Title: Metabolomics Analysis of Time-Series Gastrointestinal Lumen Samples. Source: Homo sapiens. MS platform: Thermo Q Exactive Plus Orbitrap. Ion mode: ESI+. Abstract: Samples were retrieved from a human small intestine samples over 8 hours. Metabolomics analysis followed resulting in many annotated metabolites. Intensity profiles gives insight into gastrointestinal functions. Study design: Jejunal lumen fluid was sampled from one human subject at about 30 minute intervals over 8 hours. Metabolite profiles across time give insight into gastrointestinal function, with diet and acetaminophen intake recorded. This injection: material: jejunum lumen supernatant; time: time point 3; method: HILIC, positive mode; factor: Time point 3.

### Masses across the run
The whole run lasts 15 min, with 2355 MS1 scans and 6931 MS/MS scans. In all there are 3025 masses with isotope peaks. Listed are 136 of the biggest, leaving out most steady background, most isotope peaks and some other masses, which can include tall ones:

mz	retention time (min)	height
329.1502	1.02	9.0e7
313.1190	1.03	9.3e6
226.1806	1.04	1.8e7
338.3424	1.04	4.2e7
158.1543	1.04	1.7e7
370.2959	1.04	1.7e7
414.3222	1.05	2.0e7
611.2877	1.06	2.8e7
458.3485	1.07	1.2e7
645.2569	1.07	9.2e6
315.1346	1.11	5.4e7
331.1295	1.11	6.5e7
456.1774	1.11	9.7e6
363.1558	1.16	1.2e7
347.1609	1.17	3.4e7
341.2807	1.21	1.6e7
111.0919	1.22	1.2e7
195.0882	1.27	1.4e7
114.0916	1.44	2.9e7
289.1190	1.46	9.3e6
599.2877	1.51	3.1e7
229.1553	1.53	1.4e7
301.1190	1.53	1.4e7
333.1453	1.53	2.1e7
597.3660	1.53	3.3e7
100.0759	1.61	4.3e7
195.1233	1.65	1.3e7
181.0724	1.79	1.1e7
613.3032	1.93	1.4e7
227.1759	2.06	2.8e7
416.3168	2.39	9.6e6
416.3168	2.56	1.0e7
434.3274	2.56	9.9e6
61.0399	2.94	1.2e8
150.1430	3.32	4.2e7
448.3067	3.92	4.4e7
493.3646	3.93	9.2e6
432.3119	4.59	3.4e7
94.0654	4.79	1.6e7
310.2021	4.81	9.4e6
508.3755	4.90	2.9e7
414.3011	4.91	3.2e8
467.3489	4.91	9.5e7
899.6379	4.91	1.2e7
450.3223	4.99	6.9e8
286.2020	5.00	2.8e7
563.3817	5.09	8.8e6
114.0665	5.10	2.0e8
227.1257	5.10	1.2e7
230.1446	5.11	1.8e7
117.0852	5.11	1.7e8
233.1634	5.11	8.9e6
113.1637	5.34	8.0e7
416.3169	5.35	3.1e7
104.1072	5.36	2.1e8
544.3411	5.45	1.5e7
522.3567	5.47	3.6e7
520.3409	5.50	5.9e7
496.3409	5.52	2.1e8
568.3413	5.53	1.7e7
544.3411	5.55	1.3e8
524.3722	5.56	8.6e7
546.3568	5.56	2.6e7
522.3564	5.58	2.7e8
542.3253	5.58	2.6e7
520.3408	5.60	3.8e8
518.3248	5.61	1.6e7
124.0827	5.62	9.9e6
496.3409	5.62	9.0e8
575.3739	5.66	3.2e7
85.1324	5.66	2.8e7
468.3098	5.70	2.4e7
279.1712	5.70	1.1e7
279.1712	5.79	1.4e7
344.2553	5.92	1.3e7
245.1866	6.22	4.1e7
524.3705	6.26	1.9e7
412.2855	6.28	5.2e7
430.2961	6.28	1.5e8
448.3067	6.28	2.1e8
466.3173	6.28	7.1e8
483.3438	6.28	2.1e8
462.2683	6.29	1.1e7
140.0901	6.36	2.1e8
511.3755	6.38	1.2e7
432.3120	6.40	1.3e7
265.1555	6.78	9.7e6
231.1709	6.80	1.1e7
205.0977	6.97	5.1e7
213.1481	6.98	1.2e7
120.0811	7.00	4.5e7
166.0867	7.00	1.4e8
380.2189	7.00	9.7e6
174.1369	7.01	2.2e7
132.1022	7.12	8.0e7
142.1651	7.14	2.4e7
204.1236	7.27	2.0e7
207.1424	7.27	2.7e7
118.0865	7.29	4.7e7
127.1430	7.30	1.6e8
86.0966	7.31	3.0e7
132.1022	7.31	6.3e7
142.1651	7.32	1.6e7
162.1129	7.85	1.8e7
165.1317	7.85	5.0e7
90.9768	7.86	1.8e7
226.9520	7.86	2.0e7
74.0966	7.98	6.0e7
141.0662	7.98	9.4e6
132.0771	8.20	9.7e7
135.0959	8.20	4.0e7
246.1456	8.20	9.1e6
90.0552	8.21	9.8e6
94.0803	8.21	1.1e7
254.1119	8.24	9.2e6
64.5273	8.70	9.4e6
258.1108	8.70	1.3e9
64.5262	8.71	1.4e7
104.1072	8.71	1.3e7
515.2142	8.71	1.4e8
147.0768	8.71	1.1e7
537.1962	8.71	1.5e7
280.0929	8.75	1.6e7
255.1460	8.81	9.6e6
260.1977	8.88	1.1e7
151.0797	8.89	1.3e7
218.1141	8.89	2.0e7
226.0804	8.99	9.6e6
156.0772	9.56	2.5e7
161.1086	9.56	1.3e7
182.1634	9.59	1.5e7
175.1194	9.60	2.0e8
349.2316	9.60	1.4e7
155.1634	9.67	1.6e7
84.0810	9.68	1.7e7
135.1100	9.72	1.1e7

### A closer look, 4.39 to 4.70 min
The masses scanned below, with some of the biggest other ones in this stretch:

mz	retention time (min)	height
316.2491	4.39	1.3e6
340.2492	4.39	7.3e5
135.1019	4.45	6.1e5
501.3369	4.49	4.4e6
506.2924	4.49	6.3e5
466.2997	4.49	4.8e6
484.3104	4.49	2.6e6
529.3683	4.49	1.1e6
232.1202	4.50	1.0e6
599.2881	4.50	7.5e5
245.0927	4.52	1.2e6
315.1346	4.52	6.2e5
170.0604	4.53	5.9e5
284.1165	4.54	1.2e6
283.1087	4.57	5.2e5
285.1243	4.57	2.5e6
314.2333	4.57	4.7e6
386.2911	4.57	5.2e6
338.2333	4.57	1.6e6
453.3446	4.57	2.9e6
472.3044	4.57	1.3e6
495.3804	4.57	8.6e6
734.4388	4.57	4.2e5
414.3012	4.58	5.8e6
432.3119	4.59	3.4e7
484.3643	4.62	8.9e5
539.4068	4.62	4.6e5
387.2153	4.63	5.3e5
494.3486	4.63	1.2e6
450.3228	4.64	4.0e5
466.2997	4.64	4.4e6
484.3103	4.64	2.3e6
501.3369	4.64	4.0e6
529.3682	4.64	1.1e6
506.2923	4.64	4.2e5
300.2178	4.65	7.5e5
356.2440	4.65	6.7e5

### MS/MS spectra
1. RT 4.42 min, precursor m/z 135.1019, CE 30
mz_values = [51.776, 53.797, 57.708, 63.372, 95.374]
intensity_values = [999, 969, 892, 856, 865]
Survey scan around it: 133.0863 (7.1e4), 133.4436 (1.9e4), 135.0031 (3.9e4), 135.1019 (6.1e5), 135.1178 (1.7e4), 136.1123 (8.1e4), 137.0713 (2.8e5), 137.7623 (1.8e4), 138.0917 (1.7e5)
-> Tentative composition C6H15O3+. This scan alone may not settle the call. Some main peaks are unassigned, so the spectrum may be mixed.

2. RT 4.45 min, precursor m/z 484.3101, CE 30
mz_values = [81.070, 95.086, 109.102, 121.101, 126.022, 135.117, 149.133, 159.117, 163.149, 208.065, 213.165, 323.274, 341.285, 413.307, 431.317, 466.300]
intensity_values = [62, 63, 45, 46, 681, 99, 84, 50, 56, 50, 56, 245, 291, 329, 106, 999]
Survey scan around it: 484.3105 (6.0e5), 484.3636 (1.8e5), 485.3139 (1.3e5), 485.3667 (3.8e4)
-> Putatively Taurolithocholic acid (C26H45NO5S, [M+H]+): CC(CCC(O)=NCCS(=O)(=O)O)C1CCC2C3CCC4CC(O)CCC4(C)C3CCC12C.
Annotated peaks: m/z 81.070 C6H9+; m/z 95.086 C7H11+; m/z 109.102 C8H13+; m/z 121.101 C9H13+; m/z 126.022 C2H8NO3S+; m/z 135.117 C10H15+; m/z 149.133 C11H17+; m/z 159.117 C12H15+; m/z 163.149 C12H19+; m/z 208.065 C7H14NO4S+ from *C(C)CCC(O)=NCCS(=O)(=O)O; m/z 213.165 C16H21+; m/z 323.274 C24H35+; m/z 341.285 C24H37O+; m/z 466.300 C26H44NO4S+ loss of H2O

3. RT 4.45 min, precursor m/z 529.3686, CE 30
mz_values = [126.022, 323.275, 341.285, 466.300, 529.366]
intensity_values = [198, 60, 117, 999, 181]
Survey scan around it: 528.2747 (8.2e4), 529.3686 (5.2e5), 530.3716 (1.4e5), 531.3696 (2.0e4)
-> C28H53N2O5S+; most likely C28H49NO5S as [M+NH4]+. No structure assigned. (p = 0.85).
Ranked candidates for C28H49NO5S [M+NH4]+: 22% CCOC1CCC2(C)C(CCC3C2CCC2(C)C(C(C)CCC(=O)NCCS(=O)(=O)O)CCC32)C1 (in silico); 78% none of these
Annotated peaks: m/z 126.022 C2H8NO3S+; m/z 466.300 C26H44NO4S+; m/z 529.366 precursor

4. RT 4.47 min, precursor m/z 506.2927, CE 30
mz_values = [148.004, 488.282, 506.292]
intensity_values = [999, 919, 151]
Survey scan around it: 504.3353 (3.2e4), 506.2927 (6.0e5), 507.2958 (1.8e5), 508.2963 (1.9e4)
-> Comes out with scan 2, and the two masses fit one molecule, C26H45NO5S, as [M+H]+ there and [M+Na]+ here. The ion is then C26H45NNaO5S+.
Ranked candidates for C26H45NO5S [M+Na]+: 8% CC(CCC(=O)NCCS(=O)(=O)O)C1CCC2C3C(O)CC4CCCCC4(C)C3CCC12C; 4% CC(CCC(=O)NCCS(=O)(=O)O)C1CCC2C3CCC4CC(O)CCC4(C)C3CC(C)C12; 88% none of these
Annotated peaks: m/z 148.004 C2H7NNaO3S+; m/z 488.282 C26H43NNaO4S+ loss of H2O; m/z 506.292 precursor

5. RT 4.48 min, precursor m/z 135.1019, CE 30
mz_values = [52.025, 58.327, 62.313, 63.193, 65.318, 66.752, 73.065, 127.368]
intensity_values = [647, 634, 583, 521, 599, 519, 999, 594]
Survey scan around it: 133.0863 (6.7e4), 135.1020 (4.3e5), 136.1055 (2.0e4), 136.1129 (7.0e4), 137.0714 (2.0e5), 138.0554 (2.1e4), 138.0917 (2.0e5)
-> Ion formula C6H15O3+; adduct and structure open. This scan alone may not settle the call. Some main peaks are unassigned, so the spectrum may be mixed.

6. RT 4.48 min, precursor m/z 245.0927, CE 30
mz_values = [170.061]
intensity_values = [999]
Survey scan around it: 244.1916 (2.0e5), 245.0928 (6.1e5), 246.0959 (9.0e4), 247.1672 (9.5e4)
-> Tentative composition C13H13N2O3+. (p = 0.86).
Ranked candidates for C13H12N2O3 [M+H]+: 35% Indolyl-3-acryloylglycine, O=C(O)CNC(=O)C=Cc1c[nH]c2ccccc12; 65% none of these
Annotated peaks: m/z 170.061 C11H8NO+ loss of C2H5NO2

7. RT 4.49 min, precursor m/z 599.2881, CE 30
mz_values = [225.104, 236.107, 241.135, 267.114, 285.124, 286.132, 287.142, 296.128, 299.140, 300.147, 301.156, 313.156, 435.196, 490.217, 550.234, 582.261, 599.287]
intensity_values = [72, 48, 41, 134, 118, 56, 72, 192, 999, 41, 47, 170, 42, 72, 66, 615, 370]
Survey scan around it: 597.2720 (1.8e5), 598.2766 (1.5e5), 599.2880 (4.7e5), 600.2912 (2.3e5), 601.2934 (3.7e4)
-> C34H39N4O6+; most likely C34H38N4O6 as [M+H]+. No structure assigned. (p = 0.97).
Annotated peaks: m/z 236.107 C16H14NO+; m/z 241.135 C15H17N2O+; m/z 267.114 C16H15N2O2+; m/z 285.124 C16H17N2O3+; m/z 296.128 C18H18NO3+; m/z 299.140 C17H19N2O3+; m/z 301.156 C17H21N2O3+; m/z 313.156 C18H21N2O3+; m/z 435.196 C30H27O3+ loss of C4H12N4O3; m/z 550.234 C33H32N3O5+; m/z 582.261 C34H36N3O6+ loss of NH3; m/z 599.287 precursor

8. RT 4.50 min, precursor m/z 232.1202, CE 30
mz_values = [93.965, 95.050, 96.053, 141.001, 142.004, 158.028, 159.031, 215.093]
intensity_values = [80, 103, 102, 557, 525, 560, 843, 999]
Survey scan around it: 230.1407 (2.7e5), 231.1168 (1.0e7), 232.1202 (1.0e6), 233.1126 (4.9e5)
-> Mass differences fit NH3 to 215.093. Fragments with one fitting formula: 95.050 C6H7O+.

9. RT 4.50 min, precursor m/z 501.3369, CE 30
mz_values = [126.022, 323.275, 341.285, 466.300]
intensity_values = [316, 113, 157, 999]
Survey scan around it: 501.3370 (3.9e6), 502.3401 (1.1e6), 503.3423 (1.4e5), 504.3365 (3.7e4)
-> Appears at about the same time as scan 2, and the two masses fit one molecule, C26H45NO5S, as [M+H]+ there and [M+NH4]+ here. [M+NH4]+ of C26H45NO5S; best candidate, uncertain: Taurolithocholic acid, CC(CCC(=O)NCCS(=O)(=O)O)C1CCC2C3CCC4CC(O)CCC4(C)C3CCC12C. (p = 0.59).
Ranked candidates for C26H45NO5S [M+NH4]+: 59% Taurolithocholic acid, CC(CCC(=O)NCCS(=O)(=O)O)C1CCC2C3CCC4CC(O)CCC4(C)C3CCC12C; 41% none of these
Annotated peaks: m/z 126.022 C2H8NO3S+; m/z 323.275 C24H35+; m/z 341.285 C24H37O+; m/z 466.300 C26H44NO4S+ loss of H2O + NH3

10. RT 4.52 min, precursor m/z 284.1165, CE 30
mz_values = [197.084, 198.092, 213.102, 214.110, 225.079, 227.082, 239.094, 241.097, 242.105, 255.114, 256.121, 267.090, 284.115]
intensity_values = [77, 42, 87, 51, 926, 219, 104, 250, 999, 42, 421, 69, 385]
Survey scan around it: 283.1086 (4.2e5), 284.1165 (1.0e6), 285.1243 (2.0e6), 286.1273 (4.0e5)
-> C14H14N5O2+; most likely C14H13N5O2 as [M+H]+. No structure assigned.

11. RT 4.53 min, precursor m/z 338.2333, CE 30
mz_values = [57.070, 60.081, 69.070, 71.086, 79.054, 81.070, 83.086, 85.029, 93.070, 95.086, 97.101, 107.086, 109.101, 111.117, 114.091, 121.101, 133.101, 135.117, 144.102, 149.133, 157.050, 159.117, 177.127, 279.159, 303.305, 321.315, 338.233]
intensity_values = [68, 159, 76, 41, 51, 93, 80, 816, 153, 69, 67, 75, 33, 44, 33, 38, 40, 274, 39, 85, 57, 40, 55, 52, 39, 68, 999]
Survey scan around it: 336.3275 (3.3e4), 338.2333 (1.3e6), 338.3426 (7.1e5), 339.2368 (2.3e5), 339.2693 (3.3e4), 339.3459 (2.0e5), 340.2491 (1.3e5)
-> [M+H]+ of CAR 12:3, C19H31NO4 (rule-based lipid annotation).
Annotated peaks: m/z 57.070 C4H9+; m/z 60.081 C3H10N+; m/z 69.070 C5H9+; m/z 71.086 C5H11+; m/z 79.054 C6H7+; m/z 81.070 C6H9+; m/z 83.086 C6H11+; m/z 85.029 C4H5O2+; m/z 93.070 C7H9+; m/z 95.086 C7H11+; m/z 97.101 C7H13+; m/z 107.086 C8H11+; m/z 109.101 C8H13+; m/z 111.117 C8H15+; m/z 114.091 C6H12NO+; m/z 121.101 C9H13+; m/z 133.101 C10H13+; m/z 135.117 C10H15+; m/z 144.102 C7H14NO2+ loss of C12H18O2; m/z 149.133 C11H17+ loss of C8H15NO4; m/z 157.050 C7H9O4+ loss of C12H23N; m/z 159.117 C12H15+ loss of C7H17NO4; m/z 177.127 C12H17O+ loss of C7H15NO3; m/z 279.159 C16H23O4+ loss of C3H9N; m/z 338.233 precursor

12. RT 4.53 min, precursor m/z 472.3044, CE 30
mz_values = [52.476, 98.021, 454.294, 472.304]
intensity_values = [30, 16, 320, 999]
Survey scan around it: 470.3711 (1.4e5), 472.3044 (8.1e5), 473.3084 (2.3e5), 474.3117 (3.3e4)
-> [M+Na]+ of C26H43NO5; probably Glycoursodeoxycholic acid, CC(CCC(=O)NCC(=O)O)C1CCC2C3C(O)CC4CC(O)CCC4(C)C3CCC12C or a near isomer. (p = 0.81).
Ranked candidates for C26H43NO5 [M+Na]+: 28% Glycoursodeoxycholic acid, CC(CCC(=O)NCC(=O)O)C1CCC2C3C(O)CC4CC(O)CCC4(C)C3CCC12C; 11% glycodeoxycholic acid, CC(CCC(=O)NCC(=O)O)C1CCC2C3CCC4CC(O)CCC4(C)C3CC(O)C12C; 5% Glycohyodeoxycholic acid, CC(CCC(=O)NCC(=O)O)C1CCC2C3CC(O)C4CC(O)CCC4(C)C3CCC12C; 56% none of these
Annotated peaks: m/z 98.021 C2H5NNaO2+; m/z 454.294 C26H41NNaO4+ loss of H2O; m/z 472.304 precursor

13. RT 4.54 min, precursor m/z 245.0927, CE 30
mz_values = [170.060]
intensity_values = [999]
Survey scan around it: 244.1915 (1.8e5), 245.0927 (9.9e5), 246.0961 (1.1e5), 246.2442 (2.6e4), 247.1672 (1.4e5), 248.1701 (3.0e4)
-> Tentative composition C13H13N2O3+. (p = 0.84).
Ranked candidates for C13H12N2O3 [M+H]+: 35% Indolyl-3-acryloylglycine, O=C(O)CNC(=O)C=Cc1c[nH]c2ccccc12; 65% none of these
Annotated peaks: m/z 170.060 C11H8NO+ loss of C2H5NO2

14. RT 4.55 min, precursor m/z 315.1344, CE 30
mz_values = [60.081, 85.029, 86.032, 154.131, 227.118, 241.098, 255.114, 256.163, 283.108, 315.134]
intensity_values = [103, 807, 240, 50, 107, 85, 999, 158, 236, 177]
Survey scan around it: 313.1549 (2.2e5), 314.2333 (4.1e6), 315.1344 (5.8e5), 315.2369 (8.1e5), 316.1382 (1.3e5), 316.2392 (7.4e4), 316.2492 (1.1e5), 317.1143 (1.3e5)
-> Ion formula C17H19N2O4+; adduct and structure open. (p = 0.96).
Annotated peaks: m/z 60.081 C3H10N+; m/z 85.029 C4H5O2+; m/z 227.118 C14H15N2O+ loss of C3H4O3; m/z 241.098 C14H13N2O2+ loss of C3H6O2; m/z 255.114 C15H15N2O2+ loss of C2H4O2; m/z 283.108 C16H15N2O3+ loss of CH4O; m/z 315.134 precursor

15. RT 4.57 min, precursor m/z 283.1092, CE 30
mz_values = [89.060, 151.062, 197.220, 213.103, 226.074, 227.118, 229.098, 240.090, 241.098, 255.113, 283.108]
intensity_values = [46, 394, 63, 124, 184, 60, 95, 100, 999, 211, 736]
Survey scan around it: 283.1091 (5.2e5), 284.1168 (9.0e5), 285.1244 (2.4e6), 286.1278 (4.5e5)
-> Mass differences fit CO to 255.113, C2H2O to 241.098. Fragments with one fitting formula: 151.062 C6H7N4O+.

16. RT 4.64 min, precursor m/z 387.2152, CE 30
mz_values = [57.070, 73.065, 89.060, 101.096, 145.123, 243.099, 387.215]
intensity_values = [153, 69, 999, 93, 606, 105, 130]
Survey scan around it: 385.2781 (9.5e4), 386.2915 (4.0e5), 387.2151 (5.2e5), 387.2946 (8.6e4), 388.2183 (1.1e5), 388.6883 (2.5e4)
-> [M+H]+ of C16H35O8P; best candidate, uncertain: bis[2-(2-butoxyethoxy)ethyl] hydrogen phosphate, CCCCOCCOCCOP(=O)(O)OCCOCCOCCCC. (p = 0.67).
Ranked candidates for C16H35O8P [M+H]+: 67% bis[2-(2-butoxyethoxy)ethyl] hydrogen phosphate, CCCCOCCOCCOP(=O)(O)OCCOCCOCCCC; 33% none of these
Annotated peaks: m/z 57.070 C4H9+; m/z 73.065 C4H9O+; m/z 89.060 C4H9O2+; m/z 101.096 C6H13O+; m/z 145.123 C8H17O2+; m/z 243.099 C8H20O6P+ loss of C8H16O2; m/z 387.215 precursor

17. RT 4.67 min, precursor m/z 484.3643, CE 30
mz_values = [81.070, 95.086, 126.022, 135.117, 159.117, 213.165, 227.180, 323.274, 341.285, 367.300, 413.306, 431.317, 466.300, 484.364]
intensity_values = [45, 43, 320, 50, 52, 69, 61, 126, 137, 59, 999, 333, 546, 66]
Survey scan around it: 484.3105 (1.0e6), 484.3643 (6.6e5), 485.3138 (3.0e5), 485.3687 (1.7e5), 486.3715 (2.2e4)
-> Tentative composition C27H50NO6+. (p = 0.69) The spectrum may be mixed.
Ranked candidates for C27H46O6 [M+NH4]+: 15% CC(CCC(O)C(C)C(=O)O)C1CCC2C3C(O)CC4CC(O)CCC4(C)C3CC(O)C12C; 85% none of these
Annotated peaks: m/z 81.070 C6H9+; m/z 95.086 C7H11+; m/z 135.117 C10H15+; m/z 159.117 C12H15+; m/z 213.165 C16H21+; m/z 227.180 C17H23+; m/z 323.274 C24H35+; m/z 341.285 C24H37O+; m/z 367.300 C26H39O+; m/z 413.306 C27H41O3+; m/z 431.317 C27H43O4+ loss of 2 H2O + NH3; m/z 484.364 precursor

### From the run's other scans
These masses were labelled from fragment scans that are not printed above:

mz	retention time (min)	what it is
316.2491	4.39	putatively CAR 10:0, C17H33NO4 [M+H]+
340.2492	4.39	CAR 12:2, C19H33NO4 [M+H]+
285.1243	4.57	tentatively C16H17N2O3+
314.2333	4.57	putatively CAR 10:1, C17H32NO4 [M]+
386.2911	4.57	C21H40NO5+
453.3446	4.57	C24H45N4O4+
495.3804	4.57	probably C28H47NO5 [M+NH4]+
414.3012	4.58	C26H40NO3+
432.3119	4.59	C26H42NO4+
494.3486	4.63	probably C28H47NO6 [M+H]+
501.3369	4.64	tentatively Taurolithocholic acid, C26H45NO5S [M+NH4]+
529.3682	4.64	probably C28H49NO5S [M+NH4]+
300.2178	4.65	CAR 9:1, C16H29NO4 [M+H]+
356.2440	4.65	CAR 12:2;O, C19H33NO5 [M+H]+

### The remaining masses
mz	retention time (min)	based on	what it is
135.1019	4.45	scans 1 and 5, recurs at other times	tentatively C6H15O3+ (the spectrum may be mixed) (perhaps background, or a peak's tail)
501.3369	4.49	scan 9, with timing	probably [M+NH4]+ of the molecule that gives 484.3104 (putatively Taurolithocholic acid)
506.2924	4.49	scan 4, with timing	probably [M+Na]+ of the molecule that gives 484.3104 (putatively Taurolithocholic acid)
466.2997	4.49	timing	probably [M+H-H2O]+ of the molecule that gives 484.3104 (putatively Taurolithocholic acid)
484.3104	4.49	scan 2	putatively Taurolithocholic acid, C26H45NO5S [M+H]+
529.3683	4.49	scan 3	probably C28H49NO5S [M+NH4]+
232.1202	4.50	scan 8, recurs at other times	unknown (perhaps background, or a peak's tail)
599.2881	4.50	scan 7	probably C34H38N4O6 [M+H]+
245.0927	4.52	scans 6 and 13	tentatively C13H13N2O3+
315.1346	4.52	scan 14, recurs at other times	C17H19N2O4+ (perhaps background, or a peak's tail)
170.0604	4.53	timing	probably an in-source fragment of the molecule that gives 245.0927 (tentatively C13H13N2O3+)
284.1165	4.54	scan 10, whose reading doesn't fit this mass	unknown
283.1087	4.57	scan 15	unknown
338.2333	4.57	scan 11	CAR 12:3, C19H31NO4 [M+H]+
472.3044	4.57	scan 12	likely Glycoursodeoxycholic acid or an isomer, C26H43NO5 [M+Na]+
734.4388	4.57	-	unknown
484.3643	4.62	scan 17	tentatively C27H50NO6+ (the spectrum may be mixed)
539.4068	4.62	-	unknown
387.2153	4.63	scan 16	tentatively bis[2-(2-butoxyethoxy)ethyl] hydrogen phosphate, C16H35O8P [M+H]+, usually a lab contaminant
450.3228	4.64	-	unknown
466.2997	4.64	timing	probably [M+H-H2O]+ of the molecule that gives 501.3369 (tentatively Taurolithocholic acid)
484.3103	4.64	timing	probably [M+H]+ of the molecule that gives 501.3369 (tentatively Taurolithocholic acid)
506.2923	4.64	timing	probably [M+Na]+ of the molecule that gives 501.3369 (tentatively Taurolithocholic acid)

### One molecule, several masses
- At 4.49 min, 4 masses probably come from one molecule, putatively Taurolithocholic acid (C26H45NO5S): 484.3104 [M+H]+, 506.2924 [M+Na]+, 501.3369 [M+NH4]+ and 466.2997 [M+H-H2O]+.
- At 4.64 min, 4 masses probably come from one molecule, tentatively Taurolithocholic acid (C26H45NO5S): 501.3369 [M+NH4]+, 484.3103 [M+H]+, 506.2923 [M+Na]+ and 466.2997 [M+H-H2O]+.